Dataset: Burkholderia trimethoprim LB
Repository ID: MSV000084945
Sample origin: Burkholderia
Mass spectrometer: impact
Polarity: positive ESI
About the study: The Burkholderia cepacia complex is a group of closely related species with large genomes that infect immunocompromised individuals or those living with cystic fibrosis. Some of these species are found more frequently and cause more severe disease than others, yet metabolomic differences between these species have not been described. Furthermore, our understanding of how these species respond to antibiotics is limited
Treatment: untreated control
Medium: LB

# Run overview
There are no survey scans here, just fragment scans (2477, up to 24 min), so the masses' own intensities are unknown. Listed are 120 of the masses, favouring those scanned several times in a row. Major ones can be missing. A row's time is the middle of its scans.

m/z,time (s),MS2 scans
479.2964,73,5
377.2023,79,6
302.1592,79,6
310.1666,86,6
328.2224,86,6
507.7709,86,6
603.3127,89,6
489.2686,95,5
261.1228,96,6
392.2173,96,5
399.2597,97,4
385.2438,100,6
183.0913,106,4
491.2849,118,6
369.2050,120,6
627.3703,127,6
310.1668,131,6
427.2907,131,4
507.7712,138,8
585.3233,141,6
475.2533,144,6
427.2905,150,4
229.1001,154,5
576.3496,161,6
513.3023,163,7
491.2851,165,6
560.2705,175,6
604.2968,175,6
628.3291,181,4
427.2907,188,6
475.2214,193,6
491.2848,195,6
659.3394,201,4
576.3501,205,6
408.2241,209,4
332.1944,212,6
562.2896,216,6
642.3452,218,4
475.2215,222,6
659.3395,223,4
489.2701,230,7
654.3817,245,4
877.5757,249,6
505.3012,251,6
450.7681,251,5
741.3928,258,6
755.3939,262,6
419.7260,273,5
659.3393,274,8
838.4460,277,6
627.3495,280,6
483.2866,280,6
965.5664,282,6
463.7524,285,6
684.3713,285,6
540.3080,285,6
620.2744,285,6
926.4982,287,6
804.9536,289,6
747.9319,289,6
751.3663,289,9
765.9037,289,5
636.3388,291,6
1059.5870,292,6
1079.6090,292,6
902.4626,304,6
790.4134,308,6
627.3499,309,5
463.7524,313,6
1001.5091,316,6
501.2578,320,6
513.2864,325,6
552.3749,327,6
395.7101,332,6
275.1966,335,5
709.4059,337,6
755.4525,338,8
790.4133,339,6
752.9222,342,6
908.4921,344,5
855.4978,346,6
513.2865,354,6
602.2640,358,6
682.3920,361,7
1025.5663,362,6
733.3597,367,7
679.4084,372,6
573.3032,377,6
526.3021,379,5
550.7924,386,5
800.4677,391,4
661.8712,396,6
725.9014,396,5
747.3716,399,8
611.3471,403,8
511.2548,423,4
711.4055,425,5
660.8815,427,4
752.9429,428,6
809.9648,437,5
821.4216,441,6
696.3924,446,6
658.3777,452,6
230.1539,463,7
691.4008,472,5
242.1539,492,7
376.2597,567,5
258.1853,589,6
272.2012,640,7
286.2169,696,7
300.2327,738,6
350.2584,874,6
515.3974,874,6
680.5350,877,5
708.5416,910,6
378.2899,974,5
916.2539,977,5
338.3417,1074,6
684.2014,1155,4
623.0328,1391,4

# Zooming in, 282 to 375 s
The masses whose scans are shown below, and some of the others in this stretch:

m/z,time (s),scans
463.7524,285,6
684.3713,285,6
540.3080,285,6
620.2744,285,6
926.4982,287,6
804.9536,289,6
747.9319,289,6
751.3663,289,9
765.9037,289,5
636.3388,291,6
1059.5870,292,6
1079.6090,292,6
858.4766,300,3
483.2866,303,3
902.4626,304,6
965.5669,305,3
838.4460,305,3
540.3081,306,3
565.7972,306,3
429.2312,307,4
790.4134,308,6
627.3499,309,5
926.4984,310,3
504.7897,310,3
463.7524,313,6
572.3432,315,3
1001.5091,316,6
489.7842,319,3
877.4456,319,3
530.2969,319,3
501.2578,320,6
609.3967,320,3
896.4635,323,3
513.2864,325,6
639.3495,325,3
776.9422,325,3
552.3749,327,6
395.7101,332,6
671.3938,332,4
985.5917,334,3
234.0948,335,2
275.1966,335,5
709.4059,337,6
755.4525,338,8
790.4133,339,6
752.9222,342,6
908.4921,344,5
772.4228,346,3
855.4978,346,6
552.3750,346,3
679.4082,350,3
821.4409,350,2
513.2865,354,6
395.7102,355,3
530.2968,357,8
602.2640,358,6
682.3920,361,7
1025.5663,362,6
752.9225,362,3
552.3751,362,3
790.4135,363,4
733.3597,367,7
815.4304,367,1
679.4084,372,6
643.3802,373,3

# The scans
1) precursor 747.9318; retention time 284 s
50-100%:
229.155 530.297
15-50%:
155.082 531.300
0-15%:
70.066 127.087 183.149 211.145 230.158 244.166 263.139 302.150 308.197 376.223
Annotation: Low-mass fragments fit 155.082 C7H11N2O2+, 70.066 C4H8N+.

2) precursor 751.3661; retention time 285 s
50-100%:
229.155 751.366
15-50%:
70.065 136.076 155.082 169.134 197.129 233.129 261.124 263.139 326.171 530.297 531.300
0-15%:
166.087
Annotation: Tentatively CC(C)C(NC(=O)C1CCCN1C(=O)C(N)Cc1ccc(O)cc1)C(=O)NC(CCC(=O)O)C(=O)N1CCCC1C(=O)NC(Cc1ccccc1)C(=O)O or a related isomer (C38H50N6O10, [M+H]+). Confidence 0.51.
Fragment ions: 70.065 C4H8N+ | 136.076 C8H10NO+ | 155.082 C7H11N2O2+ | 166.087 C9H12NO2+ | 169.134 C9H17N2O+ | 197.129 C10H17N2O2+ | 229.155 C11H21N2O3+ | 233.129 C13H17N2O2+ | 261.124 C14H17N2O3+ | 263.139 C14H19N2O3+ | 326.171 C15H24N3O5+ | 751.366 C38H51N6O10+ (precursor)

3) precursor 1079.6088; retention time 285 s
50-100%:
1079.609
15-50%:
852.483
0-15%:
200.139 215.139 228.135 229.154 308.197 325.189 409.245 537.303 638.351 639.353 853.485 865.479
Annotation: Tentatively CCC(C)C(NC(=O)C(N)CC(N)=O)C(=O)N1CCCC1C(=O)N1CCCC1C(=O)NC(CC(C)C)C(=O)NC(C(=O)NC(CCC(N)=O)C(=O)NC(C(=O)N1CCCC1C(=O)NC(C(=O)O)C(C)C)C(C)O)C(C)O or a related isomer (C49H82N12O15, [M+H]+). Confidence 0.51.
Candidates for C49H82N12O15 [M+H]+, with the chance of each: 23% CCC(C)C(NC(=O)C(N)CC(N)=O)C(=O)N1CCCC1C(=O)N1CCCC1C(=O)NC(CC(C)C)C(=O)NC(C(=O)NC(CCC(N)=O)C(=O)NC(C(=O)N1CCCC1C(=O)NC(C(=O)O)C(C)C)C(C)O)C(C)O | 77% something else
Fragment ions: 200.139 C9H18N3O2+ | 215.139 C10H19N2O3+ | 228.135 C10H18N3O3+ | 229.154 C11H21N2O3+ | 308.197 C16H26N3O3+ | 1079.609 C49H83N12O15+ (precursor)

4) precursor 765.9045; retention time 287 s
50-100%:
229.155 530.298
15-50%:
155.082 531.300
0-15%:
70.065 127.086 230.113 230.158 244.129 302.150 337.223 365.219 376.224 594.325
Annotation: Low-mass fragments fit 155.082 C7H11N2O2+, 70.065 C4H8N+.

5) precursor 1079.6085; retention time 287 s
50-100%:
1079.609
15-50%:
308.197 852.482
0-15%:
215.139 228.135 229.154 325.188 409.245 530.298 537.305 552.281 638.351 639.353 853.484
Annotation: Tentatively CCC(C)C(NC(=O)C(N)CC(N)=O)C(=O)N1CCCC1C(=O)N1CCCC1C(=O)NC(CC(C)C)C(=O)NC(C(=O)NC(CCC(N)=O)C(=O)NC(C(=O)N1CCCC1C(=O)NC(C(=O)O)C(C)C)C(C)O)C(C)O or a related isomer (C49H82N12O15, [M+H]+). Confidence 0.50.
Candidates for C49H82N12O15 [M+H]+, with the chance of each: 23% CCC(C)C(NC(=O)C(N)CC(N)=O)C(=O)N1CCCC1C(=O)N1CCCC1C(=O)NC(CC(C)C)C(=O)NC(C(=O)NC(CCC(N)=O)C(=O)NC(C(=O)N1CCCC1C(=O)NC(C(=O)O)C(C)C)C(C)O)C(C)O | 77% something else
Fragment ions: 215.139 C10H19N2O3+ | 228.135 C10H18N3O3+ | 229.154 C11H21N2O3+ | 308.197 C16H26N3O3+ | 1079.609 C49H83N12O15+ (precursor)

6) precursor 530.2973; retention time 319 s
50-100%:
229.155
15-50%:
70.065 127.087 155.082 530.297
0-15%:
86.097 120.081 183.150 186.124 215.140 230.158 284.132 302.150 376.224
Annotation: Likely formula C27H39N5O6 ([M+H]+, ion C27H40N5O6+). Confidence 0.98.
Candidates for C27H39N5O6 [M+H]+, with the chance of each: 49% CCC(C)C(NC(=O)C1CCCN1C(=O)C(Cc1ccccc1)NC(=O)C1CCCN1C(=O)CN)C(=O)O | 21% CC(C)CC(NC(=O)C1CCCN1C(=O)C(Cc1ccccc1)NC(=O)C1CCCN1C(=O)CN)C(=O)O | 30% something else
Fragment ions: 70.065 C4H8N+ | 86.097 C5H12N+ | 120.081 C8H10N+ | 127.087 C6H11N2O+ | 155.082 C7H11N2O2+ | 186.124 C8H16N3O2+ | 215.140 C10H19N2O3+ | 229.155 C11H21N2O3+ | 302.150 C16H20N3O3+ | 376.224 C20H30N3O4+ (loss of C7H10N2O2) | 530.297 C27H40N5O6+ (precursor)

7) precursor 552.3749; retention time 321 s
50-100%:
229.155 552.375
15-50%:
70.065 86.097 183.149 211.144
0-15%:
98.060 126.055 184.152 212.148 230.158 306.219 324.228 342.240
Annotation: Likely formula C28H49N5O6 ([M+H]+, ion C28H50N5O6+). Confidence 0.93.
Candidates for C28H49N5O6 [M+H]+, with the chance of each: 23% CC(C)CC(N)C(=O)N1CCCC1C(=O)NC(CC(C)C)C(=O)N1CCCC1C(=O)NC(CC(C)C)C(=O)O | 8% CCC(C)C(N)C(=O)N1CCCC1C(=O)NC(C(=O)N1CCCC1C(=O)NC(C(=O)O)C(C)CC)C(C)CC (in silico) | 69% something else
Fragment ions: 70.065 C4H8N+ | 86.097 C5H12N+ | 98.060 C5H8NO+ | 126.055 C6H8NO2+ | 211.144 C11H19N2O2+ | 229.155 C11H21N2O3+ | 324.228 C17H30N3O3+ | 552.375 C28H50N5O6+ (precursor)

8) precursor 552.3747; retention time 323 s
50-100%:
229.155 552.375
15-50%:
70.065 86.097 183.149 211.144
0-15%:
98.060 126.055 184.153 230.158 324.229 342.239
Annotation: Likely formula C28H49N5O6 ([M+H]+, ion C28H50N5O6+). Confidence 0.93.
Candidates for C28H49N5O6 [M+H]+, with the chance of each: 23% CC(C)CC(N)C(=O)N1CCCC1C(=O)NC(CC(C)C)C(=O)N1CCCC1C(=O)NC(CC(C)C)C(=O)O | 8% CCC(C)C(N)C(=O)N1CCCC1C(=O)NC(C(=O)N1CCCC1C(=O)NC(C(=O)O)C(C)CC)C(C)CC (in silico) | 69% something else
Fragment ions: 70.065 C4H8N+ | 86.097 C5H12N+ | 98.060 C5H8NO+ | 126.055 C6H8NO2+ | 211.144 C11H19N2O2+ | 229.155 C11H21N2O3+ | 324.229 C17H30N3O3+ | 342.239 C17H32N3O4+ | 552.375 C28H50N5O6+ (precursor)

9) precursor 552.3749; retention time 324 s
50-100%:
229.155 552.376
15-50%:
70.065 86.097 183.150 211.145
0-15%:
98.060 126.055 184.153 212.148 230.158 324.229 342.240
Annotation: Likely formula C28H49N5O6 ([M+H]+, ion C28H50N5O6+). Confidence 0.93.
Candidates for C28H49N5O6 [M+H]+, with the chance of each: 23% CC(C)CC(N)C(=O)N1CCCC1C(=O)NC(CC(C)C)C(=O)N1CCCC1C(=O)NC(CC(C)C)C(=O)O | 8% CCC(C)C(N)C(=O)N1CCCC1C(=O)NC(C(=O)N1CCCC1C(=O)NC(C(=O)O)C(C)CC)C(C)CC (in silico) | 69% something else
Fragment ions: 70.065 C4H8N+ | 86.097 C5H12N+ | 98.060 C5H8NO+ | 126.055 C6H8NO2+ | 211.145 C11H19N2O2+ | 229.155 C11H21N2O3+ | 324.229 C17H30N3O3+ | 342.240 C17H32N3O4+ | 552.376 C28H50N5O6+ (precursor)

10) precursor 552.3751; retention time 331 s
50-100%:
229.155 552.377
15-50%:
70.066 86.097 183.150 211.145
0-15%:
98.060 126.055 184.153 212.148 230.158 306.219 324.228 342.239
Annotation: Likely formula C28H49N5O6 ([M+H]+, ion C28H50N5O6+). Confidence 0.97.
Candidates for C28H49N5O6 [M+H]+, with the chance of each: 31% CC(C)CC(N)C(=O)N1CCCC1C(=O)NC(CC(C)C)C(=O)N1CCCC1C(=O)NC(CC(C)C)C(=O)O | 10% CCC(C)C(N)C(=O)N1CCCC1C(=O)NC(C(=O)N1CCCC1C(=O)NC(C(=O)O)C(C)CC)C(C)CC (in silico) | 59% something else
Fragment ions: 70.066 C4H8N+ | 86.097 C5H12N+ | 98.060 C5H8NO+ | 126.055 C6H8NO2+ | 211.145 C11H19N2O2+ | 229.155 C11H21N2O3+ | 306.219 C17H28N3O2+ | 324.228 C17H30N3O3+ | 342.239 C17H32N3O4+ | 552.377 C28H50N5O6+ (precursor)

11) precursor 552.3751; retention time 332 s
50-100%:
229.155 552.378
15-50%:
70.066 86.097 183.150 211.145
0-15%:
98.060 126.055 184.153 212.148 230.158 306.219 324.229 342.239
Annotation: Likely formula C28H49N5O6 ([M+H]+, ion C28H50N5O6+). Confidence 0.97.
Candidates for C28H49N5O6 [M+H]+, with the chance of each: 31% CC(C)CC(N)C(=O)N1CCCC1C(=O)NC(CC(C)C)C(=O)N1CCCC1C(=O)NC(CC(C)C)C(=O)O | 10% CCC(C)C(N)C(=O)N1CCCC1C(=O)NC(C(=O)N1CCCC1C(=O)NC(C(=O)O)C(C)CC)C(C)CC (in silico) | 59% something else
Fragment ions: 70.066 C4H8N+ | 86.097 C5H12N+ | 98.060 C5H8NO+ | 126.055 C6H8NO2+ | 211.145 C11H19N2O2+ | 229.155 C11H21N2O3+ | 306.219 C17H28N3O2+ | 324.229 C17H30N3O3+ | 342.239 C17H32N3O4+ | 552.378 C28H50N5O6+ (precursor)

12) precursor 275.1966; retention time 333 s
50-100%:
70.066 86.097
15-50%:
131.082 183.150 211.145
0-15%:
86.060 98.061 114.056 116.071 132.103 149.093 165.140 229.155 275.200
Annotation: Likely formula C13H26N2O4 ([M+H]+, ion C13H27N2O4+). Confidence 0.97.
Fragment ions: 70.066 C4H8N+ | 86.060 C4H8NO+ (loss of C9H19NO3) | 86.097 C5H12N+ (loss of C8H15NO4) | 98.061 C5H8NO+ (loss of C8H19NO3) | 114.056 C5H8NO2+ (loss of C8H19NO2) | 116.071 C5H10NO2+ (loss of C8H17NO2) | 131.082 C5H11N2O2+ (loss of C8H16O2) | 132.103 C6H14NO2+ (loss of C7H13NO2) | 149.093 C5H13N2O3+ (loss of C8H14O) | 211.145 C11H19N2O2+ | 229.155 C11H21N2O3+ (loss of C2H6O) | 275.200 C13H27N2O4+ (precursor)

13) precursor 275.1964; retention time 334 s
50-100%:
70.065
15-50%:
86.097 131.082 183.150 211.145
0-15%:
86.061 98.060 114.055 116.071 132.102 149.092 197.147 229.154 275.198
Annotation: Likely formula C13H26N2O4 ([M+H]+, ion C13H27N2O4+). Confidence 0.97. Class: Carboxylic acids and derivatives.
Fragment ions: 70.065 C4H8N+ | 86.061 C4H8NO+ (loss of C9H19NO3) | 86.097 C5H12N+ (loss of C8H15NO4) | 98.060 C5H8NO+ (loss of C8H19NO3) | 114.055 C5H8NO2+ (loss of C8H19NO2) | 116.071 C5H10NO2+ (loss of C8H17NO2) | 131.082 C5H11N2O2+ (loss of C8H16O2) | 132.102 C6H14NO2+ (loss of C7H13NO2) | 149.092 C5H13N2O3+ (loss of C8H14O) | 211.145 C11H19N2O2+ | 229.154 C11H21N2O3+ (loss of C2H6O) | 275.198 C13H27N2O4+ (precursor)

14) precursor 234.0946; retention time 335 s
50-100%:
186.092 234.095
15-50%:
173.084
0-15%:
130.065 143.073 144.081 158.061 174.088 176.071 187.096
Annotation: Likely formula C13H15NOS ([M+H]+, ion C13H16NOS+). Confidence 0.99.
Candidates for C13H15NOS [M+H]+, with the chance of each: 8% CSCCc1cc(=O)c2ccccc2n1C (in silico) | 4% CSCCc1nc2ccccc2c(O)c1C (in silico) | 88% something else
Fragment ions: 130.065 C9H8N+ (loss of C4H8OS) | 144.081 C10H10N+ (loss of C3H6OS) | 158.061 C10H8NO+ (loss of C3H8S) | 173.084 C11H11NO+• | 186.092 C12H12NO+ (loss of CH4S) | 234.095 C13H16NOS+ (precursor)

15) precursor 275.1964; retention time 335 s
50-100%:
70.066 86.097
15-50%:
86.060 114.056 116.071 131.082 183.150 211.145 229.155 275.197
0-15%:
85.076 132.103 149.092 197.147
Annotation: Likely formula C13H26N2O4 ([M+H]+, ion C13H27N2O4+). Confidence 0.97.
Fragment ions: 70.066 C4H8N+ | 85.076 C4H9N2+ (loss of C9H18O4) | 86.060 C4H8NO+ (loss of C9H19NO3) | 86.097 C5H12N+ (loss of C8H15NO4) | 114.056 C5H8NO2+ (loss of C8H19NO2) | 116.071 C5H10NO2+ (loss of C8H17NO2) | 131.082 C5H11N2O2+ (loss of C8H16O2) | 132.103 C6H14NO2+ (loss of C7H13NO2) | 149.092 C5H13N2O3+ (loss of C8H14O) | 211.145 C11H19N2O2+ | 229.155 C11H21N2O3+ (loss of C2H6O) | 275.197 C13H27N2O4+ (precursor)

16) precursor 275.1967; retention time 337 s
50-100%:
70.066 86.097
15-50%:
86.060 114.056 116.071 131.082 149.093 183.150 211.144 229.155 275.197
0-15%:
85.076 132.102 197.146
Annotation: Likely formula C13H26N2O4 ([M+H]+, ion C13H27N2O4+). Confidence 0.97.
Fragment ions: 70.066 C4H8N+ | 85.076 C4H9N2+ (loss of C9H18O4) | 86.060 C4H8NO+ (loss of C9H19NO3) | 86.097 C5H12N+ (loss of C8H15NO4) | 114.056 C5H8NO2+ (loss of C8H19NO2) | 116.071 C5H10NO2+ (loss of C8H17NO2) | 131.082 C5H11N2O2+ (loss of C8H16O2) | 132.102 C6H14NO2+ (loss of C7H13NO2) | 149.093 C5H13N2O3+ (loss of C8H14O) | 211.144 C11H19N2O2+ | 229.155 C11H21N2O3+ (loss of C2H6O) | 275.197 C13H27N2O4+ (precursor)

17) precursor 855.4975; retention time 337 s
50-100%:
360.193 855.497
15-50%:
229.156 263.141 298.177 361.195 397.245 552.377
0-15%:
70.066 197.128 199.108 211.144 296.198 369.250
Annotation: Likely formula C43H66N8O10 ([M+H]+, ion C43H67N8O10+). Confidence 0.97.
Candidates for C43H66N8O10 [M+H]+, with the chance of each: 46% CC(C)C(NC(=O)C(NC(=O)C1CCCN1C(=O)C(N)C(C)O)C(C)C)C(=O)NC(C(=O)N1CCCC1C(=O)N1CCCC1C(=O)NC(Cc1ccccc1)C(=O)O)C(C)C | 54% something else
Fragment ions: 70.066 C4H8N+ | 197.128 C10H17N2O2+ | 199.108 C9H15N2O3+ | 211.144 C11H19N2O2+ | 229.156 C11H21N2O3+ | 263.141 C14H19N2O3+ | 296.198 C15H26N3O3+ | 855.497 C43H67N8O10+ (precursor)

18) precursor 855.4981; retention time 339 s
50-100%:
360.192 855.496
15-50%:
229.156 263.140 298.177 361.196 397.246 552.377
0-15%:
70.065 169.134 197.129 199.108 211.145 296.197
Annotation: Likely formula C43H66N8O10 ([M+H]+, ion C43H67N8O10+). Confidence 0.98.
Candidates for C43H66N8O10 [M+H]+, with the chance of each: 46% CC(C)C(NC(=O)C(NC(=O)C1CCCN1C(=O)C(N)C(C)O)C(C)C)C(=O)NC(C(=O)N1CCCC1C(=O)N1CCCC1C(=O)NC(Cc1ccccc1)C(=O)O)C(C)C | 54% something else
Fragment ions: 70.065 C4H8N+ | 169.134 C9H17N2O+ | 197.129 C10H17N2O2+ | 199.108 C9H15N2O3+ | 211.145 C11H19N2O2+ | 229.156 C11H21N2O3+ | 263.140 C14H19N2O3+ | 296.197 C15H26N3O3+ | 855.496 C43H67N8O10+ (precursor)

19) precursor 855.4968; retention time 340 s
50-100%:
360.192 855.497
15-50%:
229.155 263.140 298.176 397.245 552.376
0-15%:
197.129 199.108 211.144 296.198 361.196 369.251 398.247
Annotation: Likely formula C43H66N8O10 ([M+H]+, ion C43H67N8O10+). Confidence 0.97. Class: Polypeptides.
Candidates for C43H66N8O10 [M+H]+, with the chance of each: 46% CC(C)C(NC(=O)C(NC(=O)C1CCCN1C(=O)C(N)C(C)O)C(C)C)C(=O)NC(C(=O)N1CCCC1C(=O)N1CCCC1C(=O)NC(Cc1ccccc1)C(=O)O)C(C)C | 54% something else
Fragment ions: 197.129 C10H17N2O2+ | 199.108 C9H15N2O3+ | 211.144 C11H19N2O2+ | 229.155 C11H21N2O3+ | 263.140 C14H19N2O3+ | 296.198 C15H26N3O3+ | 855.497 C43H67N8O10+ (precursor)

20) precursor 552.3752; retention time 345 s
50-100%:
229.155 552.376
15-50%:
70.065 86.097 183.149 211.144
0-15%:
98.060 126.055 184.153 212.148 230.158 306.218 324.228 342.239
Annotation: Likely formula C28H49N5O6 ([M+H]+, ion C28H50N5O6+). Confidence 0.97.
Candidates for C28H49N5O6 [M+H]+, with the chance of each: 31% CC(C)CC(N)C(=O)N1CCCC1C(=O)NC(CC(C)C)C(=O)N1CCCC1C(=O)NC(CC(C)C)C(=O)O | 10% CCC(C)C(N)C(=O)N1CCCC1C(=O)NC(C(=O)N1CCCC1C(=O)NC(C(=O)O)C(C)CC)C(C)CC (in silico) | 59% something else
Fragment ions: 70.065 C4H8N+ | 86.097 C5H12N+ | 98.060 C5H8NO+ | 126.055 C6H8NO2+ | 211.144 C11H19N2O2+ | 229.155 C11H21N2O3+ | 306.218 C17H28N3O2+ | 324.228 C17H30N3O3+ | 342.239 C17H32N3O4+ | 552.376 C28H50N5O6+ (precursor)

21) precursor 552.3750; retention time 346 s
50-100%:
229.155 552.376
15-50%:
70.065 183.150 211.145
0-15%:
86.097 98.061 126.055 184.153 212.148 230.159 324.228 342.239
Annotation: Likely formula C28H49N5O6 ([M+H]+, ion C28H50N5O6+). Confidence 0.93.
Candidates for C28H49N5O6 [M+H]+, with the chance of each: 23% CC(C)CC(N)C(=O)N1CCCC1C(=O)NC(CC(C)C)C(=O)N1CCCC1C(=O)NC(CC(C)C)C(=O)O | 8% CCC(C)C(N)C(=O)N1CCCC1C(=O)NC(C(=O)N1CCCC1C(=O)NC(C(=O)O)C(C)CC)C(C)CC (in silico) | 69% something else
Fragment ions: 70.065 C4H8N+ | 86.097 C5H12N+ | 98.061 C5H8NO+ | 126.055 C6H8NO2+ | 211.145 C11H19N2O2+ | 229.155 C11H21N2O3+ | 324.228 C17H30N3O3+ | 342.239 C17H32N3O4+ | 552.376 C28H50N5O6+ (precursor)

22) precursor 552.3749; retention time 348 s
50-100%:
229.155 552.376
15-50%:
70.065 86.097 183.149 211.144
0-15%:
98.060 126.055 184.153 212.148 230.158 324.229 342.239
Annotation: Likely formula C28H49N5O6 ([M+H]+, ion C28H50N5O6+). Confidence 0.93.
Candidates for C28H49N5O6 [M+H]+, with the chance of each: 23% CC(C)CC(N)C(=O)N1CCCC1C(=O)NC(CC(C)C)C(=O)N1CCCC1C(=O)NC(CC(C)C)C(=O)O | 8% CCC(C)C(N)C(=O)N1CCCC1C(=O)NC(C(=O)N1CCCC1C(=O)NC(C(=O)O)C(C)CC)C(C)CC (in silico) | 69% something else
Fragment ions: 70.065 C4H8N+ | 86.097 C5H12N+ | 98.060 C5H8NO+ | 126.055 C6H8NO2+ | 211.144 C11H19N2O2+ | 229.155 C11H21N2O3+ | 324.229 C17H30N3O3+ | 342.239 C17H32N3O4+ | 552.376 C28H50N5O6+ (precursor)

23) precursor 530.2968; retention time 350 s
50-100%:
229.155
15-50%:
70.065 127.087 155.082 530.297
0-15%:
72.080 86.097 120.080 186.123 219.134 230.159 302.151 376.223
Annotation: Likely formula C27H39N5O6 ([M+H]+, ion C27H40N5O6+). Confidence 0.98.
Candidates for C27H39N5O6 [M+H]+, with the chance of each: 49% CCC(C)C(NC(=O)C1CCCN1C(=O)C(Cc1ccccc1)NC(=O)C1CCCN1C(=O)CN)C(=O)O | 21% CC(C)CC(NC(=O)C1CCCN1C(=O)C(Cc1ccccc1)NC(=O)C1CCCN1C(=O)CN)C(=O)O | 30% something else
Fragment ions: 70.065 C4H8N+ | 72.080 C4H10N+ | 86.097 C5H12N+ | 120.080 C8H10N+ | 127.087 C6H11N2O+ | 155.082 C7H11N2O2+ | 219.134 C9H19N2O4+ | 229.155 C11H21N2O3+ | 302.151 C16H20N3O3+ | 376.223 C20H30N3O4+ (loss of C7H10N2O2) | 530.297 C27H40N5O6+ (precursor)

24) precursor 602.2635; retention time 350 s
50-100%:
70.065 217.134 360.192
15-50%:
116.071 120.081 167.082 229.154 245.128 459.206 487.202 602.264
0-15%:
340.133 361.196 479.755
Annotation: Likely formula C29H39N5O7S ([M+H]+, ion C29H40N5O7S+). Confidence 0.98.
Candidates for C29H39N5O7S [M+H]+, with the chance of each: 17% CSCCC(NC(=O)C1CCC(=O)N1)C(=O)N1CCCC1C(=O)NC(Cc1ccccc1)C(=O)N1CCCC1C(=O)O (in silico) | 83% something else
Fragment ions: 70.065 C4H8N+ | 116.071 C5H10NO2+ | 120.081 C8H10N+ | 167.082 C8H11N2O2+ | 217.134 C13H17N2O+ | 229.154 C11H21N2O3+ | 245.128 C14H17N2O2+ | 340.133 C15H22N3O4S+ | 459.206 C23H31N4O4S+ (loss of C6H9NO3) | 487.202 C24H31N4O5S+ (loss of C5H9NO2) | 602.264 C29H40N5O7S+ (precursor)

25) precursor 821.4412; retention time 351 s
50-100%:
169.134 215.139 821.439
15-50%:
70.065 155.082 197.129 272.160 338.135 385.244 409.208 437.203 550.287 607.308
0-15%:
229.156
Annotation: Likely formula C38H60N8O12 ([M+H]+, ion C38H61N8O12+). Confidence 0.90.
Candidates for C38H60N8O12 [M+H]+, with the chance of each: 20% CC(C)CC(NC(=O)C(NC(=O)C1CCCN1C(=O)C(CCC(=O)O)NC(=O)C1CCC(=O)N1)C(C)C)C(=O)NCC(=O)N1CCCC1C(=O)NC(C(=O)O)C(C)C (in silico) | 80% something else
Fragment ions: 70.065 C4H8N+ | 155.082 C7H11N2O2+ | 169.134 C9H17N2O+ | 197.129 C10H17N2O2+ | 215.139 C10H19N2O3+ | 229.156 C11H21N2O3+ | 272.160 C12H22N3O4+ | 821.439 C38H61N8O12+ (precursor)

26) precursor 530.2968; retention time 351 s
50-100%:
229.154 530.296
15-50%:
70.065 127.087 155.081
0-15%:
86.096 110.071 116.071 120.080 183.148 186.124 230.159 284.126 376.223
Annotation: Likely formula C27H39N5O6 ([M+H]+, ion C27H40N5O6+). Confidence 0.97.
Candidates for C27H39N5O6 [M+H]+, with the chance of each: 49% CCC(C)C(NC(=O)C1CCCN1C(=O)C(Cc1ccccc1)NC(=O)C1CCCN1C(=O)CN)C(=O)O | 21% CC(C)CC(NC(=O)C1CCCN1C(=O)C(Cc1ccccc1)NC(=O)C1CCCN1C(=O)CN)C(=O)O | 30% something else
Fragment ions: 70.065 C4H8N+ | 86.096 C5H12N+ | 110.071 C5H8N3+ | 116.071 C5H10NO2+ | 120.080 C8H10N+ | 127.087 C6H11N2O+ | 155.081 C7H11N2O2+ | 186.124 C8H16N3O2+ | 229.154 C11H21N2O3+ | 376.223 C20H30N3O4+ (loss of C7H10N2O2) | 530.296 C27H40N5O6+ (precursor)

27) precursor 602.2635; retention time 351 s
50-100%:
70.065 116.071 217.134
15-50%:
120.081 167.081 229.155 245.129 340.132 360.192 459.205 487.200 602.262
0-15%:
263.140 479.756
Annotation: Likely formula C29H39N5O7S ([M+H]+, ion C29H40N5O7S+). Confidence 0.97. Class: Polypeptides.
Candidates for C29H39N5O7S [M+H]+, with the chance of each: 17% CSCCC(NC(=O)C1CCC(=O)N1)C(=O)N1CCCC1C(=O)NC(Cc1ccccc1)C(=O)N1CCCC1C(=O)O (in silico) | 83% something else
Fragment ions: 70.065 C4H8N+ | 116.071 C5H10NO2+ | 120.081 C8H10N+ | 167.081 C8H11N2O2+ | 217.134 C13H17N2O+ | 229.155 C11H21N2O3+ | 245.129 C14H17N2O2+ | 263.140 C14H19N2O3+ | 340.132 C15H22N3O4S+ | 602.262 C29H40N5O7S+ (precursor)

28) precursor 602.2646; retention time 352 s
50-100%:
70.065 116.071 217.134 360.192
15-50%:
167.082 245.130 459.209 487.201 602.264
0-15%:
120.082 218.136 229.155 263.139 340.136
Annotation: Likely formula C29H39N5O7S ([M+H]+, ion C29H40N5O7S+). Confidence 0.98.
Candidates for C29H39N5O7S [M+H]+, with the chance of each: 17% CSCCC(NC(=O)C1CCC(=O)N1)C(=O)N1CCCC1C(=O)NC(Cc1ccccc1)C(=O)N1CCCC1C(=O)O (in silico) | 83% something else
Fragment ions: 70.065 C4H8N+ | 116.071 C5H10NO2+ | 120.082 C8H10N+ | 167.082 C8H11N2O2+ | 217.134 C13H17N2O+ | 229.155 C11H21N2O3+ | 245.130 C14H17N2O2+ | 263.139 C14H19N2O3+ | 340.136 C20H22NO2S+ | 487.201 C24H31N4O5S+ (loss of C5H9NO2) | 602.264 C29H40N5O7S+ (precursor)

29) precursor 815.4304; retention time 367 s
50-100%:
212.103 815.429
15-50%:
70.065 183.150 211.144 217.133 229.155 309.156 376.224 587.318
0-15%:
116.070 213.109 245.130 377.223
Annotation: Low-mass fragments fit 116.070 C5H10NO2+, 70.065 C4H8N+.

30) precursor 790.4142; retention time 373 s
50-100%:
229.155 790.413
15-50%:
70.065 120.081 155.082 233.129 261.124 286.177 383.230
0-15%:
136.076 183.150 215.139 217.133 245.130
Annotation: [M+H]+ of C41H55N7O9; probably CCC(C)C(NC(=O)C1CCCN1C(=O)CNC(=O)C1CCCN1C(=O)C(Cc1ccccc1)NC(=O)C1CCCN1C(=O)C(N)Cc1ccc(O)cc1)C(=O)O or a near isomer. Confidence 0.71.
Fragment ions: 70.065 C4H8N+ | 120.081 C8H10N+ | 136.076 C8H10NO+ | 155.082 C7H11N2O2+ | 215.139 C10H19N2O3+ | 217.133 C13H17N2O+ | 229.155 C11H21N2O3+ | 233.129 C13H17N2O2+ | 245.130 C14H17N2O2+ | 261.124 C14H17N2O3+ | 790.413 C41H56N7O9+ (precursor)

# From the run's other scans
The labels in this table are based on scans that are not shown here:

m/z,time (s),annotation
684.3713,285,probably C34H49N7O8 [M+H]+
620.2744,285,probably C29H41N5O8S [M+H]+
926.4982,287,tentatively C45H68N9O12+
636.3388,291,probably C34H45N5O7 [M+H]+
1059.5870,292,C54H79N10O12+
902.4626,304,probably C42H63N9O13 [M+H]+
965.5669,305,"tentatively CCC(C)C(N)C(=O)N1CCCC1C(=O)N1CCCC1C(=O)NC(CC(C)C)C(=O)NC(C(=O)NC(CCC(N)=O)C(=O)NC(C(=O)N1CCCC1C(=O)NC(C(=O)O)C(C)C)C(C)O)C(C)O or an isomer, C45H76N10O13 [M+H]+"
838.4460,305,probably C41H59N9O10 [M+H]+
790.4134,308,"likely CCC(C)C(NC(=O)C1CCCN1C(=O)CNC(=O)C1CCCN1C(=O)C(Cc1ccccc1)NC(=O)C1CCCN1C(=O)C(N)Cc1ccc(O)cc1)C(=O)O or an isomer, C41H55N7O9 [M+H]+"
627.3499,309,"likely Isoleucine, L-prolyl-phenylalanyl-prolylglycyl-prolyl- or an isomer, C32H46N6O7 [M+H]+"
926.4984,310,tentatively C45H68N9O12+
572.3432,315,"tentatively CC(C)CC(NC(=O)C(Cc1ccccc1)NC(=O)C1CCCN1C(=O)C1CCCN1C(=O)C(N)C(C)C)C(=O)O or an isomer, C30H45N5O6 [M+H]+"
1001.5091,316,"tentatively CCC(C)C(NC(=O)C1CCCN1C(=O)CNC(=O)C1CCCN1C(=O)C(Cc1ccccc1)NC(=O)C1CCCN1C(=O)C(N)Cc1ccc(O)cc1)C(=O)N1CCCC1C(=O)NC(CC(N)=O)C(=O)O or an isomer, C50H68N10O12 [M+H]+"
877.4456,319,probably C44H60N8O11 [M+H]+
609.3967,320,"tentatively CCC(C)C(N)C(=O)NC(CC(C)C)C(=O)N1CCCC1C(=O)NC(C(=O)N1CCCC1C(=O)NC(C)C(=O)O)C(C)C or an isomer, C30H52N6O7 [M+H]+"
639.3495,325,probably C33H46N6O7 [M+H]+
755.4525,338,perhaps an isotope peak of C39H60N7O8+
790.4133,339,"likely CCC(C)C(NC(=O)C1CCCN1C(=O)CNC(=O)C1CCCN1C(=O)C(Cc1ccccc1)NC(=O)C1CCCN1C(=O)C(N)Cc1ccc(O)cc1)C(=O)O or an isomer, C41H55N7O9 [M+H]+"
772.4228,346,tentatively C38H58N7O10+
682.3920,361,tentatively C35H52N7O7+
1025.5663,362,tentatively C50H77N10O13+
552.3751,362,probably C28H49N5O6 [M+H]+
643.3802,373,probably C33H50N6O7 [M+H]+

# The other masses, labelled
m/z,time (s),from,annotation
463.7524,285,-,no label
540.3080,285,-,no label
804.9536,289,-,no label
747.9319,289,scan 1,no label
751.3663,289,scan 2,"tentatively CC(C)C(NC(=O)C1CCCN1C(=O)C(N)Cc1ccc(O)cc1)C(=O)NC(CCC(=O)O)C(=O)N1CCCC1C(=O)NC(Cc1ccccc1)C(=O)O or an isomer, C38H50N6O10 [M+H]+"
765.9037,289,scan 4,no label
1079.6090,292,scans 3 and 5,"tentatively CCC(C)C(NC(=O)C(N)CC(N)=O)C(=O)N1CCCC1C(=O)N1CCCC1C(=O)NC(CC(C)C)C(=O)NC(C(=O)NC(CCC(N)=O)C(=O)NC(C(=O)N1CCCC1C(=O)NC(C(=O)O)C(C)C)C(C)O)C(C)O or an isomer, C49H82N12O15 [M+H]+"
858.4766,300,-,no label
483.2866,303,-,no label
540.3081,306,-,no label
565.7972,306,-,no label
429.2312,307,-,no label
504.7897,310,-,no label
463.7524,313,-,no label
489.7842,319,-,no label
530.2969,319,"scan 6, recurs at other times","probably C27H39N5O6 [M+H]+ (perhaps background, or a peak's tail)"
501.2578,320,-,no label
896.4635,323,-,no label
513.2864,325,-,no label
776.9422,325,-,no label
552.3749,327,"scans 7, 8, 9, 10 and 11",probably C28H49N5O6 [M+H]+
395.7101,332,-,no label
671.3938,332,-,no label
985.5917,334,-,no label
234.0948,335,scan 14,probably C13H15NOS [M+H]+
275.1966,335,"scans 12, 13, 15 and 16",probably C13H26N2O4 [M+H]+
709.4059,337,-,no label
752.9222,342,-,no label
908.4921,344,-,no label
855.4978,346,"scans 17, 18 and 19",probably C43H66N8O10 [M+H]+
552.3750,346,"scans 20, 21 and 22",probably C28H49N5O6 [M+H]+
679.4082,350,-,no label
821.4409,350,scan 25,probably C38H60N8O12 [M+H]+
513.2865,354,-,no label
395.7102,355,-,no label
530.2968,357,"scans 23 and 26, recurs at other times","probably C27H39N5O6 [M+H]+ (perhaps background, or a peak's tail)"
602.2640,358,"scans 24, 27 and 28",probably C29H39N5O7S [M+H]+
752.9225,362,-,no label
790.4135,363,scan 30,"likely CCC(C)C(NC(=O)C1CCCN1C(=O)CNC(=O)C1CCCN1C(=O)C(Cc1ccccc1)NC(=O)C1CCCN1C(=O)C(N)Cc1ccc(O)cc1)C(=O)O or an isomer, C41H55N7O9 [M+H]+"
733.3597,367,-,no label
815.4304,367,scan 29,no label
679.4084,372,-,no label